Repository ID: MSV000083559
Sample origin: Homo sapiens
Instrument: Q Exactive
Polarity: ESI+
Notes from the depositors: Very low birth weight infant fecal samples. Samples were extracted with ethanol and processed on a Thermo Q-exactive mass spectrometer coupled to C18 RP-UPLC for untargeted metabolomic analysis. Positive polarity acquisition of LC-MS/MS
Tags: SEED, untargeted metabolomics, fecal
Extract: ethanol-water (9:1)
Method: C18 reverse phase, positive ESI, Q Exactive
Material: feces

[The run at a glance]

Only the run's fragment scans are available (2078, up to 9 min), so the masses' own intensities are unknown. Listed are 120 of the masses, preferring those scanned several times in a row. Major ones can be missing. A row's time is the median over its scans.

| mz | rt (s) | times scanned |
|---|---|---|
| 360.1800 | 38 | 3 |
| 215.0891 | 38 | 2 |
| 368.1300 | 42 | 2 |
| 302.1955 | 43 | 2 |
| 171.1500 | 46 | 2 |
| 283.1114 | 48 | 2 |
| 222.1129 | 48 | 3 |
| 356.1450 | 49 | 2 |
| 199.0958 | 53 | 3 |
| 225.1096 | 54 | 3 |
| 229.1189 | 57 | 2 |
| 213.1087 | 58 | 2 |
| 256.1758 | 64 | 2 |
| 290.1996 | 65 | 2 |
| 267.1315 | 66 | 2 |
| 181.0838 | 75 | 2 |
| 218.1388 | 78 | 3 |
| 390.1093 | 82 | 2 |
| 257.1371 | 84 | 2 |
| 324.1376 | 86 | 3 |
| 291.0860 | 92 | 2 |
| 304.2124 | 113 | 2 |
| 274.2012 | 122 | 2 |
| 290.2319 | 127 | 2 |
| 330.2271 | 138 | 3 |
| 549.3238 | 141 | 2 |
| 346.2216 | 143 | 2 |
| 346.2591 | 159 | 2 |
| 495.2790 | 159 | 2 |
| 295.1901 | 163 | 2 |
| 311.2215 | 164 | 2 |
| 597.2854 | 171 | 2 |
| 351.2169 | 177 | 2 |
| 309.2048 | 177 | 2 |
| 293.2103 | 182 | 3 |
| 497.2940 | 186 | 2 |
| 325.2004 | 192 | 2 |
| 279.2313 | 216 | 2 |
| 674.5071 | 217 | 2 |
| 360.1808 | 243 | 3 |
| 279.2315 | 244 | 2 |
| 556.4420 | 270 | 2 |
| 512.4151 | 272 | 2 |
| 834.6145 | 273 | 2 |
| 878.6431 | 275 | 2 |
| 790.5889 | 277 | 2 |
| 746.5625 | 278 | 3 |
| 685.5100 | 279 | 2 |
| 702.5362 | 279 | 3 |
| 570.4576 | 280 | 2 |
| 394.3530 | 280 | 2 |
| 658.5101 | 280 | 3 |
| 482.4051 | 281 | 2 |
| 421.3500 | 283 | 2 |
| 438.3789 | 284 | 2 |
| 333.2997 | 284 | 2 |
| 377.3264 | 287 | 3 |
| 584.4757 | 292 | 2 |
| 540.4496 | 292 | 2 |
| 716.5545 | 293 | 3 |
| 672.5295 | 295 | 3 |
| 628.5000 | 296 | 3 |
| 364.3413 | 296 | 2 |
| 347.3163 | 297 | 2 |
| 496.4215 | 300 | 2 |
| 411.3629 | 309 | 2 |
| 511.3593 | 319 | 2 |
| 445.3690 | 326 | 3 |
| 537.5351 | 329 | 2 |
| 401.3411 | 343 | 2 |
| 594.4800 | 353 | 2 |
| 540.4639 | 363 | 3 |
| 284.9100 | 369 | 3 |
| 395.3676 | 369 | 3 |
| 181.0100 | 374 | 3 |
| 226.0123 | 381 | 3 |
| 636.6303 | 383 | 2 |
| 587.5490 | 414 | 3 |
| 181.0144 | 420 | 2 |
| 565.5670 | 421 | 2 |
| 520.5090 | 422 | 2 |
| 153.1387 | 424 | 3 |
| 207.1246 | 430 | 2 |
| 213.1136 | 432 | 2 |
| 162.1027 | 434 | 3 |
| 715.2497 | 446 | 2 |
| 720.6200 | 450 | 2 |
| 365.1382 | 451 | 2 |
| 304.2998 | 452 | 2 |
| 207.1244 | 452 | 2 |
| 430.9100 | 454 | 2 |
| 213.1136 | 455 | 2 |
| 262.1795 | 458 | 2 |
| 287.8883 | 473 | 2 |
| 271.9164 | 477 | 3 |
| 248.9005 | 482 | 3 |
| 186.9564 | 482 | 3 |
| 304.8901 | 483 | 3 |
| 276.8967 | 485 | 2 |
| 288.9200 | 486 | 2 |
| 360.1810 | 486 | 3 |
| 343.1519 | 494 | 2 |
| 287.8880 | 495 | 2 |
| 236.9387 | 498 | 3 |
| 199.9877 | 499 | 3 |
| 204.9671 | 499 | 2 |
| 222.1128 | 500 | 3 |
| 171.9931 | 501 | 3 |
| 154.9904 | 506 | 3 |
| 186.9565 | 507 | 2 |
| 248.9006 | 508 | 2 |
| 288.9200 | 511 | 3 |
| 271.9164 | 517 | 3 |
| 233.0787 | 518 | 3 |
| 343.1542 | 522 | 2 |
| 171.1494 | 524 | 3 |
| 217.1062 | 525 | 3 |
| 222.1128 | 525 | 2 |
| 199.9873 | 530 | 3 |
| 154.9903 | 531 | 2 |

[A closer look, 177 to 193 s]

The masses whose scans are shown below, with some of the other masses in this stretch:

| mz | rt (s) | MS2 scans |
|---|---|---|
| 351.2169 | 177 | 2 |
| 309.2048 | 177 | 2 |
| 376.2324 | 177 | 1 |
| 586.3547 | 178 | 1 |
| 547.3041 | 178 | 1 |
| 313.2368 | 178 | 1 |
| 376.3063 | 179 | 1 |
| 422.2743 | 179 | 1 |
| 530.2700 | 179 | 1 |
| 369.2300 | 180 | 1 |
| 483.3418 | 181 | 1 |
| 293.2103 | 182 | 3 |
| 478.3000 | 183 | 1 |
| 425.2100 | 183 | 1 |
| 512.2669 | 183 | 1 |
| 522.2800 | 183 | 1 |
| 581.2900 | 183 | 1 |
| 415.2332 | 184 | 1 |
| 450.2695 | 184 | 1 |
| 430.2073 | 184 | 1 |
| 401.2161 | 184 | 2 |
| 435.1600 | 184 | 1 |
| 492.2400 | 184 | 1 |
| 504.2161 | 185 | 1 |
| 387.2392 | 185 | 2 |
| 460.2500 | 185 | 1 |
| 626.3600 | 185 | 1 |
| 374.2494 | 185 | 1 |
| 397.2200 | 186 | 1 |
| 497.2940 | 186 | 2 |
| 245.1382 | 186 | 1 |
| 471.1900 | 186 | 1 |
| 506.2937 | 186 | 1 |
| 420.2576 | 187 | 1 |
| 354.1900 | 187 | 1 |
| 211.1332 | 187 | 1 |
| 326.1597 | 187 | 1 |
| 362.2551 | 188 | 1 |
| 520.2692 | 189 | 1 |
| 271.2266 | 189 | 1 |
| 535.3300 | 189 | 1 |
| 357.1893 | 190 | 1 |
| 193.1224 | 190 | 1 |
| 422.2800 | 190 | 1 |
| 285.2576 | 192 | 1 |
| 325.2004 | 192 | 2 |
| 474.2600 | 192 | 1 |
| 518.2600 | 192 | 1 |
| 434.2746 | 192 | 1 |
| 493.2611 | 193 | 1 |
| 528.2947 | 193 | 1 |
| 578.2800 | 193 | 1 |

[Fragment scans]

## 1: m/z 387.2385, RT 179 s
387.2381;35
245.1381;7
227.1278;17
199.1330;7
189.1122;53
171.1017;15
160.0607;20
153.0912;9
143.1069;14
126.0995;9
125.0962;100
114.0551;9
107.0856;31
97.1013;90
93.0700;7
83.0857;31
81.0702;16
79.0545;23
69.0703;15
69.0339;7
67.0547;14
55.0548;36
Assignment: Ion formula C20H35O7+; adduct and structure open. (p = 1.00).
Assigned peaks: m/z 387.2381 C20H35O7+ (precursor); m/z 245.1381 C12H21O5+; m/z 227.1278 C12H19O4+; m/z 199.1330 C11H19O3+; m/z 189.1122 C9H17O4+; m/z 171.1017 C9H15O3+; m/z 153.0912 C9H13O2+; m/z 143.1069 C8H15O2+; m/z 125.0962 C8H13O+; m/z 107.0856 C8H11+; m/z 97.1013 C7H13+; m/z 93.0700 C7H9+; m/z 83.0857 C6H11+; m/z 81.0702 C6H9+; m/z 79.0545 C6H7+; m/z 69.0703 C5H9+; m/z 69.0339 C4H5O+; m/z 67.0547 C5H7+; m/z 55.0548 C4H7+

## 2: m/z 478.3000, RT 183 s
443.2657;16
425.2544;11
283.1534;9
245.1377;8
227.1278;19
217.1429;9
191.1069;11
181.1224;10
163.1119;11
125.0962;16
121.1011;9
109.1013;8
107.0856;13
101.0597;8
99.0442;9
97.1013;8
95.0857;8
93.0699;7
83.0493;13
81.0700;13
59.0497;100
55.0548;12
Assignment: C23H44NO9+; most likely C23H40O9 as [M+NH4]+. No structure assigned. (p = 0.85).
Assigned peaks: m/z 443.2657 C23H39O8+ loss of H2O + NH3; m/z 425.2544 C23H37O7+ loss of 2 H2O + NH3; m/z 245.1377 C12H21O5+; m/z 227.1278 C12H19O4+; m/z 217.1429 C11H21O4+; m/z 191.1069 C12H15O2+; m/z 181.1224 C11H17O2+; m/z 163.1119 C11H15O+; m/z 125.0962 C8H13O+; m/z 121.1011 C9H13+; m/z 109.1013 C8H13+; m/z 107.0856 C8H11+; m/z 101.0597 C5H9O2+; m/z 99.0442 C5H7O2+; m/z 97.1013 C7H13+; m/z 95.0857 C7H11+; m/z 93.0699 C7H9+; m/z 83.0493 C5H7O+; m/z 81.0700 C6H9+; m/z 59.0497 C3H7O+; m/z 55.0548 C4H7+

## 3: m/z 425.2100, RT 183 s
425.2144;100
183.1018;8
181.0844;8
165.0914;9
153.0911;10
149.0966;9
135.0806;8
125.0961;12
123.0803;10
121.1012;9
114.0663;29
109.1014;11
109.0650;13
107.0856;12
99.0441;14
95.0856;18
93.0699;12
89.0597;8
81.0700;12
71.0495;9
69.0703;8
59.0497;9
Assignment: By mass alone: 149.0966 C10H13O+, 121.1012 C9H13+, 109.1014 C8H13+, 107.0856 C8H11+, 95.0856 C7H11+, 93.0699 C7H9+, 89.0597 C4H9O2+, 81.0700 C6H9+, 71.0495 C4H7O+, 69.0703 C5H9+, 59.0497 C3H7O+. Commonly read as 89.0597 (polyethylene glycol unit), though other structures fit. No formula scored well. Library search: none.

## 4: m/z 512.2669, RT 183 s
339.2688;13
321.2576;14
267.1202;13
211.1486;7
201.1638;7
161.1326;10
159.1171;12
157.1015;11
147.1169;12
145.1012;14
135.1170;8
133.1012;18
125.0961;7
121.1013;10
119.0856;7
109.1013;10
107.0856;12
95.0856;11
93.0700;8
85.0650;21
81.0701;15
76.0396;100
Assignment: Best ion formula, uncertain: C26H42NO7S+. This spectrum alone may not be enough to confirm it. (p = 0.57).
Assigned peaks: m/z 339.2688 C24H35O+; m/z 321.2576 C24H33+; m/z 267.1202 C18H19S+; m/z 211.1486 C16H19+; m/z 201.1638 C15H21+; m/z 161.1326 C12H17+; m/z 159.1171 C12H15+; m/z 157.1015 C12H13+; m/z 147.1169 C11H15+; m/z 145.1012 C11H13+; m/z 135.1170 C10H15+; m/z 133.1012 C10H13+; m/z 125.0961 C8H13O+; m/z 121.1013 C9H13+; m/z 119.0856 C9H11+; m/z 109.1013 C8H13+; m/z 107.0856 C8H11+; m/z 95.0856 C7H11+; m/z 93.0700 C7H9+; m/z 85.0650 C5H9O+; m/z 81.0701 C6H9+; m/z 76.0396 C2H6NO2+
Structure candidates, most likely first: CC(CCC(=O)NCC(=O)O)C1CCC2C3CC=C4CC(OS(=O)(=O)O)CCC4(C)C3CCC12C as [M+H]+: 0.07; CC(CCC(=O)NCC(=O)O)C1CCC2C3C(O)CC4CC(OS(=O)(=O)O)CCC4(C)C3CCC12C as [M+H-H2O]+: 0.04; not listed: 0.89

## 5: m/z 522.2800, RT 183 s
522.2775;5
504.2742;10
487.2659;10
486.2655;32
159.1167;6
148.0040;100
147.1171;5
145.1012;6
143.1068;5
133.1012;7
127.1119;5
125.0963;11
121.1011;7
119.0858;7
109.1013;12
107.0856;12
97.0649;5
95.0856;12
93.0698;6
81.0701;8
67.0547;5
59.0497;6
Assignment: By mass alone: 159.1167 C12H15+, 147.1171 C11H15+, 145.1012 C11H13+, 133.1012 C10H13+, 121.1011 C9H13+, 119.0858 C9H11+, 109.1013 C8H13+, 107.0856 C8H11+, 95.0856 C7H11+, 93.0698 C7H9+, 81.0701 C6H9+, 67.0547 C5H7+, 59.0497 C3H7O+. Formula candidates: C22H46NNaO9P+ 0.13. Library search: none.

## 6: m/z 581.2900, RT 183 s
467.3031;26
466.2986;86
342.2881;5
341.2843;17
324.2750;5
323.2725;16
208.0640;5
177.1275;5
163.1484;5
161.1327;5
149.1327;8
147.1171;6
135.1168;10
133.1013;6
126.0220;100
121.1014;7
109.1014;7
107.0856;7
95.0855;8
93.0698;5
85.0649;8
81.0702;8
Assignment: Tentatively taurolithocholate sulfate, CC(CCC(=O)NCCS(=O)(=O)O)C1CCC2C3CCC4CC(OS(=O)(=O)O)CCC4(C)C3CCC12C (C26H45NO8S2, [M+NH4]+). (p = 0.65). Likely class: Steroids and steroid derivatives.
Assigned peaks: m/z 341.2843 C24H37O+; m/z 323.2725 C24H35+; m/z 208.0640 C7H14NO4S+; m/z 177.1275 C12H17O+; m/z 163.1484 C12H19+; m/z 161.1327 C12H17+; m/z 149.1327 C11H17+; m/z 147.1171 C11H15+; m/z 135.1168 C10H15+; m/z 133.1013 C10H13+; m/z 126.0220 C2H8NO3S+; m/z 121.1014 C9H13+; m/z 109.1014 C8H13+; m/z 107.0856 C8H11+; m/z 95.0855 C7H11+; m/z 93.0698 C7H9+; m/z 85.0649 C5H9O+; m/z 81.0702 C6H9+
Structure candidates for C26H45NO8S2 [M+NH4]+, most likely first: taurolithocholate sulfate, CC(CCC(=O)NCCS(=O)(=O)O)C1CCC2C3CCC4CC(OS(=O)(=O)O)CCC4(C)C3CCC12C: 0.65; not listed: 0.35

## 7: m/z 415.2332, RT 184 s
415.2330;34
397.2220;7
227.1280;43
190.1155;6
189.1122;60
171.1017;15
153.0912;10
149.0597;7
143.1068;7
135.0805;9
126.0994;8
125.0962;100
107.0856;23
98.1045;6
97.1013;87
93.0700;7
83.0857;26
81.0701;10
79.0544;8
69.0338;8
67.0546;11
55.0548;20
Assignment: Ion formula C21H35O8+; adduct and structure open. (p = 0.94).
Assigned peaks: m/z 415.2330 C21H35O8+ (precursor); m/z 397.2220 C21H33O7+ loss of H2O; m/z 227.1280 C12H19O4+; m/z 189.1122 C9H17O4+; m/z 171.1017 C9H15O3+; m/z 153.0912 C9H13O2+; m/z 149.0597 C9H9O2+; m/z 143.1068 C8H15O2+; m/z 135.0805 C9H11O+; m/z 125.0962 C8H13O+; m/z 107.0856 C8H11+; m/z 97.1013 C7H13+; m/z 93.0700 C7H9+; m/z 83.0857 C6H11+; m/z 81.0701 C6H9+; m/z 79.0544 C6H7+; m/z 69.0338 C4H5O+; m/z 67.0546 C5H7+; m/z 55.0548 C4H7+

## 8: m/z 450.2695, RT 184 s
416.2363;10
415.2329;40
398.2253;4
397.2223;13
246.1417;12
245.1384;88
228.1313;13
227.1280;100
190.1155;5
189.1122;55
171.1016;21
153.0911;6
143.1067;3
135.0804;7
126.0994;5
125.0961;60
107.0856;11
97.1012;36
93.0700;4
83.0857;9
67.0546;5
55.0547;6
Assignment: Best ion formula, uncertain: C21H40NO9+.
Assigned peaks: m/z 415.2329 C21H35O8+ loss of H2O + NH3; m/z 397.2223 C21H33O7+ loss of 2 H2O + NH3; m/z 245.1384 C12H21O5+; m/z 227.1280 C12H19O4+; m/z 189.1122 C9H17O4+; m/z 171.1016 C9H15O3+; m/z 153.0911 C9H13O2+; m/z 135.0804 C9H11O+; m/z 125.0961 C8H13O+; m/z 107.0856 C8H11+; m/z 97.1012 C7H13+; m/z 83.0857 C6H11+; m/z 67.0546 C5H7+; m/z 55.0547 C4H7+

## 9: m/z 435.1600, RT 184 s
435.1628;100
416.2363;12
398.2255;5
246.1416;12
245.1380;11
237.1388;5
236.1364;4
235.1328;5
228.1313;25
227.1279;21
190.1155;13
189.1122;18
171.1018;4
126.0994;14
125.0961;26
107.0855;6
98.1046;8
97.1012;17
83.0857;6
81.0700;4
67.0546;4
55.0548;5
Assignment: By mass alone: 107.0855 C8H11+, 97.1012 C7H13+, 83.0857 C6H11+, 81.0700 C6H9+, 67.0546 C5H7+, 55.0548 C4H7+. No formula scored well. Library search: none.

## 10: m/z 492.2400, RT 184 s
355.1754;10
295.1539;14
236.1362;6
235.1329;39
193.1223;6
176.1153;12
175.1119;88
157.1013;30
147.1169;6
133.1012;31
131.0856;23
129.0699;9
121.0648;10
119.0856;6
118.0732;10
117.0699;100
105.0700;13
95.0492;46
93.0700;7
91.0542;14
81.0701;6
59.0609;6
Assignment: C22H38NO11+; most likely C22H34O11 as [M+NH4]+. No structure assigned. (p = 0.88).
Assigned peaks: m/z 355.1754 C18H27O7+; m/z 295.1539 C16H23O5+; m/z 235.1329 C14H19O3+; m/z 193.1223 C12H17O2+; m/z 175.1119 C12H15O+; m/z 157.1013 C12H13+; m/z 147.1169 C11H15+; m/z 133.1012 C10H13+; m/z 131.0856 C10H11+; m/z 129.0699 C10H9+; m/z 121.0648 C8H9O+; m/z 119.0856 C9H11+; m/z 117.0699 C9H9+; m/z 105.0700 C8H9+; m/z 95.0492 C6H7O+; m/z 93.0700 C7H9+; m/z 91.0542 C7H7+; m/z 81.0701 C6H9+

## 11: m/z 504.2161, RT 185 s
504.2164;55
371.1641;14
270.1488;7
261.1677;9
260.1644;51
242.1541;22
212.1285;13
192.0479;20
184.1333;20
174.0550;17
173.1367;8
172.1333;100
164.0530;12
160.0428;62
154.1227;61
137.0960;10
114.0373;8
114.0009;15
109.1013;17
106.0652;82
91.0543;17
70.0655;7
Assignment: By mass alone: 109.1013 C8H13+, 106.0652 C7H8N+, 91.0543 C7H7+, 70.0655 C4H8N+. Commonly read as 91.0543 (benzyl or tropylium), though other structures fit. No formula scored well. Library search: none. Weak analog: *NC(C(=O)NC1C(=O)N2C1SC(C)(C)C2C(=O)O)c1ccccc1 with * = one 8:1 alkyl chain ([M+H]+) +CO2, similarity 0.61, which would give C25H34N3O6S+.

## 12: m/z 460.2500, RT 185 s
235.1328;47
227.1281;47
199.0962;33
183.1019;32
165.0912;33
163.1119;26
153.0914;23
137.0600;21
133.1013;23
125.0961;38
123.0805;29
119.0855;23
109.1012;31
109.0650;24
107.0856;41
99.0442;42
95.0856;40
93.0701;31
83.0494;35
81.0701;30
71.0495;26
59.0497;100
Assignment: By mass alone: 133.1013 C10H13+, 119.0855 C9H11+, 109.1012 C8H13+, 107.0856 C8H11+, 95.0856 C7H11+, 93.0701 C7H9+, 81.0701 C6H9+, 71.0495 C4H7O+, 59.0497 C3H7O+. Formula candidates: C29H34NO4+ 0.19. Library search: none.

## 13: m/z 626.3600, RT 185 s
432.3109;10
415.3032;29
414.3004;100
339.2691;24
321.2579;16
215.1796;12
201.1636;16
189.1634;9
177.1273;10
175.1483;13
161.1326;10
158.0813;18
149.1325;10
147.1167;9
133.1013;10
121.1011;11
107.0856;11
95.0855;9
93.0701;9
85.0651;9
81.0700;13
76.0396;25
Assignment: By mass alone: 161.1326 C12H17+, 149.1325 C11H17+, 147.1167 C11H15+, 133.1013 C10H13+, 121.1011 C9H13+, 107.0856 C8H11+, 95.0855 C7H11+, 93.0701 C7H9+, 85.0651 C5H9O+, 81.0700 C6H9+, 76.0396 C2H6NO2+. No formula scored well. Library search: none.

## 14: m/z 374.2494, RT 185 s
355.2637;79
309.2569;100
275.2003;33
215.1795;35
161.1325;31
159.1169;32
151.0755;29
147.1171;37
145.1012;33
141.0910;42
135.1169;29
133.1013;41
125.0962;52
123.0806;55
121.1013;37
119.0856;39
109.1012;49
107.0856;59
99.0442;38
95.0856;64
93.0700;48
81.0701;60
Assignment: By mass alone: 161.1325 C12H17+, 159.1169 C12H15+, 147.1171 C11H15+, 145.1012 C11H13+, 135.1169 C10H15+, 133.1013 C10H13+, 121.1013 C9H13+, 119.0856 C9H11+, 109.1012 C8H13+, 107.0856 C8H11+, 95.0856 C7H11+, 93.0700 C7H9+, 81.0701 C6H9+. No formula scored well. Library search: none.

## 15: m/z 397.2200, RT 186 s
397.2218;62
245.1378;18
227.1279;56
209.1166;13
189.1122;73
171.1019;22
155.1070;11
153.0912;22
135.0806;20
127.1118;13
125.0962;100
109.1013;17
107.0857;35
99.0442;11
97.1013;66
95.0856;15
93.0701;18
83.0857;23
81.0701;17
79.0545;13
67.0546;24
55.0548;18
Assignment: By mass alone: 155.1070 C9H15O2+, 109.1013 C8H13+, 107.0857 C8H11+, 97.1013 C7H13+, 95.0856 C7H11+, 93.0701 C7H9+, 83.0857 C6H11+, 81.0701 C6H9+, 79.0545 C6H7+, 67.0546 C5H7+, 55.0548 C4H7+. Formula candidates: C21H33O7+ 0.28. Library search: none.

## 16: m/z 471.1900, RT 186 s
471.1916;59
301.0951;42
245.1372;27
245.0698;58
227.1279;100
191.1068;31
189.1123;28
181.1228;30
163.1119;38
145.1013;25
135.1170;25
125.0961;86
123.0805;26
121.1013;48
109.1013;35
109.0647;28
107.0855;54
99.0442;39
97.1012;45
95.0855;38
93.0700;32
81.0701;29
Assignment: By mass alone: 145.1013 C11H13+, 135.1170 C10H15+, 121.1013 C9H13+, 109.1013 C8H13+, 107.0855 C8H11+, 97.1012 C7H13+, 95.0855 C7H11+, 93.0700 C7H9+, 81.0701 C6H9+. No formula scored well. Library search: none.

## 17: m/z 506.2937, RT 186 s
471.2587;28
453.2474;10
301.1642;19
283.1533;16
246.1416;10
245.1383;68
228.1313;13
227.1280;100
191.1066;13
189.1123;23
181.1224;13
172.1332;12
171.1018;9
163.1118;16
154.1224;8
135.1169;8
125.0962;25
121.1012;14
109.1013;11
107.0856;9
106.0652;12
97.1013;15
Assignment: Best ion formula, uncertain: C24H44NO10+. (p = 0.88).
Assigned peaks: m/z 471.2587 C24H39O9+ loss of H2O + NH3; m/z 453.2474 C24H37O8+ loss of 2 H2O + NH3; m/z 301.1642 C15H25O6+; m/z 283.1533 C15H23O5+; m/z 245.1383 C12H21O5+; m/z 227.1280 C12H19O4+; m/z 191.1066 C12H15O2+; m/z 189.1123 C9H17O4+; m/z 181.1224 C11H17O2+; m/z 172.1332 C9H18NO2+; m/z 171.1018 C9H15O3+; m/z 163.1118 C11H15O+; m/z 154.1224 C9H16NO+; m/z 135.1169 C10H15+; m/z 125.0962 C8H13O+; m/z 121.1012 C9H13+; m/z 109.1013 C8H13+; m/z 107.0856 C8H11+; m/z 97.1013 C7H13+

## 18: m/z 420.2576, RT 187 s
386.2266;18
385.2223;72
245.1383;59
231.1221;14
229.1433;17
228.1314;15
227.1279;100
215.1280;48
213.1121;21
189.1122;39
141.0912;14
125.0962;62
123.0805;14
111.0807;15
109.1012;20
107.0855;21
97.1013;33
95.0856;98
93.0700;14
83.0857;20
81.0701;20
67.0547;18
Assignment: Best ion formula, uncertain: C20H38NO8+.
Assigned peaks: m/z 385.2223 C20H33O7+ loss of H2O + NH3; m/z 245.1383 C12H21O5+; m/z 231.1221 C11H19O5+; m/z 229.1433 C12H21O4+; m/z 227.1279 C12H19O4+; m/z 215.1280 C11H19O4+; m/z 213.1121 C11H17O4+; m/z 189.1122 C9H17O4+; m/z 141.0912 C8H13O2+; m/z 125.0962 C8H13O+; m/z 123.0805 C8H11O+; m/z 111.0807 C7H11O+; m/z 109.1012 C8H13+; m/z 107.0855 C8H11+; m/z 97.1013 C7H13+; m/z 95.0856 C7H11+; m/z 93.0700 C7H9+; m/z 83.0857 C6H11+; m/z 81.0701 C6H9+; m/z 67.0547 C5H7+

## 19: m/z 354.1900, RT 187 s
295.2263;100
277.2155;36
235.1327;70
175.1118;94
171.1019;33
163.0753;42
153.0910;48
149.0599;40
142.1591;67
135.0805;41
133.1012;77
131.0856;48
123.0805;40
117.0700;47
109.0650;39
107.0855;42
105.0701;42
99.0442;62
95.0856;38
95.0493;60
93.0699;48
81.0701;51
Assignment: Best ion formula, uncertain: C18H28NO6+. This scan alone may not settle the call. (p = 0.89).
Assigned peaks: m/z 235.1327 C14H19O3+; m/z 175.1118 C12H15O+; m/z 171.1019 C9H15O3+; m/z 163.0753 C10H11O2+; m/z 153.0910 C9H13O2+; m/z 149.0599 C9H9O2+; m/z 135.0805 C9H11O+; m/z 133.1012 C10H13+; m/z 131.0856 C10H11+; m/z 123.0805 C8H11O+; m/z 117.0700 C9H9+; m/z 109.0650 C7H9O+; m/z 107.0855 C8H11+; m/z 105.0701 C8H9+; m/z 99.0442 C5H7O2+; m/z 95.0856 C7H11+; m/z 95.0493 C6H7O+; m/z 93.0699 C7H9+; m/z 81.0701 C6H9+

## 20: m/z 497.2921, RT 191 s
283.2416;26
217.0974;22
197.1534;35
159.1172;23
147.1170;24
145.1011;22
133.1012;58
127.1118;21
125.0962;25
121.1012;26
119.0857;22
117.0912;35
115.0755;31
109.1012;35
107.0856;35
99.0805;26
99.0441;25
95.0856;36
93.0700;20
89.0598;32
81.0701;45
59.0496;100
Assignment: By mass alone: 159.1172 C12H15+, 147.1170 C11H15+, 145.1011 C11H13+, 133.1012 C10H13+, 121.1012 C9H13+, 119.0857 C9H11+, 109.1012 C8H13+, 107.0856 C8H11+, 95.0856 C7H11+, 93.0700 C7H9+, 89.0598 C4H9O2+, 81.0701 C6H9+, 59.0496 C3H7O+. Commonly read as 89.0598 (polyethylene glycol unit), though other structures fit. Formula candidates: C27H45O6S+ 0.13; C30H41O6+ 0.12. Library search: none.

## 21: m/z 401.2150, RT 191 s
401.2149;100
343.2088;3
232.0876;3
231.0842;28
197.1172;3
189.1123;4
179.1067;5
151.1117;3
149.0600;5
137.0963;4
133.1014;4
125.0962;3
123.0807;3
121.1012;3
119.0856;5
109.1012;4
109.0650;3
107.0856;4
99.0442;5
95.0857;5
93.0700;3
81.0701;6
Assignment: C18H34NaO8+; most likely C18H34O8 as [M+Na]+. No structure assigned. (p = 0.90).
Assigned peaks: m/z 401.2149 C18H34NaO8+ (precursor); m/z 343.2088 C16H32NaO6+ loss of C2H2O2; m/z 231.0842 C8H16NaO6+; m/z 197.1172 C11H17O3+; m/z 189.1123 C9H17O4+; m/z 179.1067 C11H15O2+; m/z 151.1117 C10H15O+; m/z 149.0600 C9H9O2+; m/z 137.0963 C9H13O+; m/z 133.1014 C10H13+; m/z 125.0962 C8H13O+; m/z 123.0807 C8H11O+; m/z 121.1012 C9H13+; m/z 119.0856 C9H11+; m/z 109.1012 C8H13+; m/z 109.0650 C7H9O+; m/z 107.0856 C8H11+; m/z 99.0442 C5H7O2+; m/z 95.0857 C7H11+; m/z 93.0700 C7H9+; m/z 81.0701 C6H9+

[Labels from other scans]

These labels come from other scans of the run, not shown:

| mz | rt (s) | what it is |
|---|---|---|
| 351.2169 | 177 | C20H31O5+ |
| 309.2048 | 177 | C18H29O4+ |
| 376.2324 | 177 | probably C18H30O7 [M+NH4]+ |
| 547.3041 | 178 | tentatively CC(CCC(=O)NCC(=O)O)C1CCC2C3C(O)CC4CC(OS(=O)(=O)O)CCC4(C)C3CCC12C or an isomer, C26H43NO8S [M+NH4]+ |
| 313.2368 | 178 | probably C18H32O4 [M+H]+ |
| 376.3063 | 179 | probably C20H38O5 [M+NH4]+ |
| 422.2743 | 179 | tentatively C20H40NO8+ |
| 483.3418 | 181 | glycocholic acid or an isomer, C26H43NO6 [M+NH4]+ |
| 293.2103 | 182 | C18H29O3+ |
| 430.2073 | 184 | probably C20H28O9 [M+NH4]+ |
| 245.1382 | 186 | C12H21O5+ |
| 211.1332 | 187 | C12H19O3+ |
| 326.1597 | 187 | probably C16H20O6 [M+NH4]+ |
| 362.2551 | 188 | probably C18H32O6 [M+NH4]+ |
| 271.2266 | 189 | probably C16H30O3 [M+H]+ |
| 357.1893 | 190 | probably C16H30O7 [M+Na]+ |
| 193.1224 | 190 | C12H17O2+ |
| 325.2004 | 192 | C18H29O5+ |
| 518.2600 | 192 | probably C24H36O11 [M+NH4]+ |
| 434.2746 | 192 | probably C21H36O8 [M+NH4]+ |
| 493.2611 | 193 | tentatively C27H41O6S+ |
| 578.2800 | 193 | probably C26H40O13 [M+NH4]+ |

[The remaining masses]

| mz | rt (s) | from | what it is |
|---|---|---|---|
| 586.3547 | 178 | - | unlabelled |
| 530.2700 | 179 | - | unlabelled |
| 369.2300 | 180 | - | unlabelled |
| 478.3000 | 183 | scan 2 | probably C23H40O9 [M+NH4]+ |
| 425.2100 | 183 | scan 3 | unlabelled |
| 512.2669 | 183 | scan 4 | tentatively C26H42NO7S+ |
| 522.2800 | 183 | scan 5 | unlabelled |
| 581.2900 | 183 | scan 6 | tentatively taurolithocholate sulfate, C26H45NO8S2 [M+NH4]+ |
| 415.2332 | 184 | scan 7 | C21H35O8+ |
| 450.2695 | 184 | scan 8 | tentatively C21H40NO9+ |
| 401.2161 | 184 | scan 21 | probably C18H34O8 [M+Na]+ |
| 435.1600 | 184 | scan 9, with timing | probably [M+Na]+ of the molecule that gives 430.2073 (C20H28O9) |
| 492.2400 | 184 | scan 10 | probably C22H34O11 [M+NH4]+ |
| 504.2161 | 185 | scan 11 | unlabelled |
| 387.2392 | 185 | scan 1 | C20H35O7+ |
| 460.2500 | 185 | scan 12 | unlabelled |
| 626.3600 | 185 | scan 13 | unlabelled |
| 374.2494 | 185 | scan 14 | unlabelled |
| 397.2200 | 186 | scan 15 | unlabelled |
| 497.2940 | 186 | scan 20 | unlabelled |
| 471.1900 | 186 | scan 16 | unlabelled |
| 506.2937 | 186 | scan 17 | tentatively C24H44NO10+ |
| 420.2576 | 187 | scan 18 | tentatively C20H38NO8+ |
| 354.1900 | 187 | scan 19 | tentatively C18H28NO6+ |
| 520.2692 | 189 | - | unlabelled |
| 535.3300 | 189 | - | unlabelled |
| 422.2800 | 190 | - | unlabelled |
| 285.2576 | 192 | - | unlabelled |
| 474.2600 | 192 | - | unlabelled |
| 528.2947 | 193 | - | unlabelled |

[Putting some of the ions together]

- At 184 s, 2 masses probably come from one molecule, C20H28O9: 430.2073 [M+NH4]+ and 435.1600 [M+Na]+.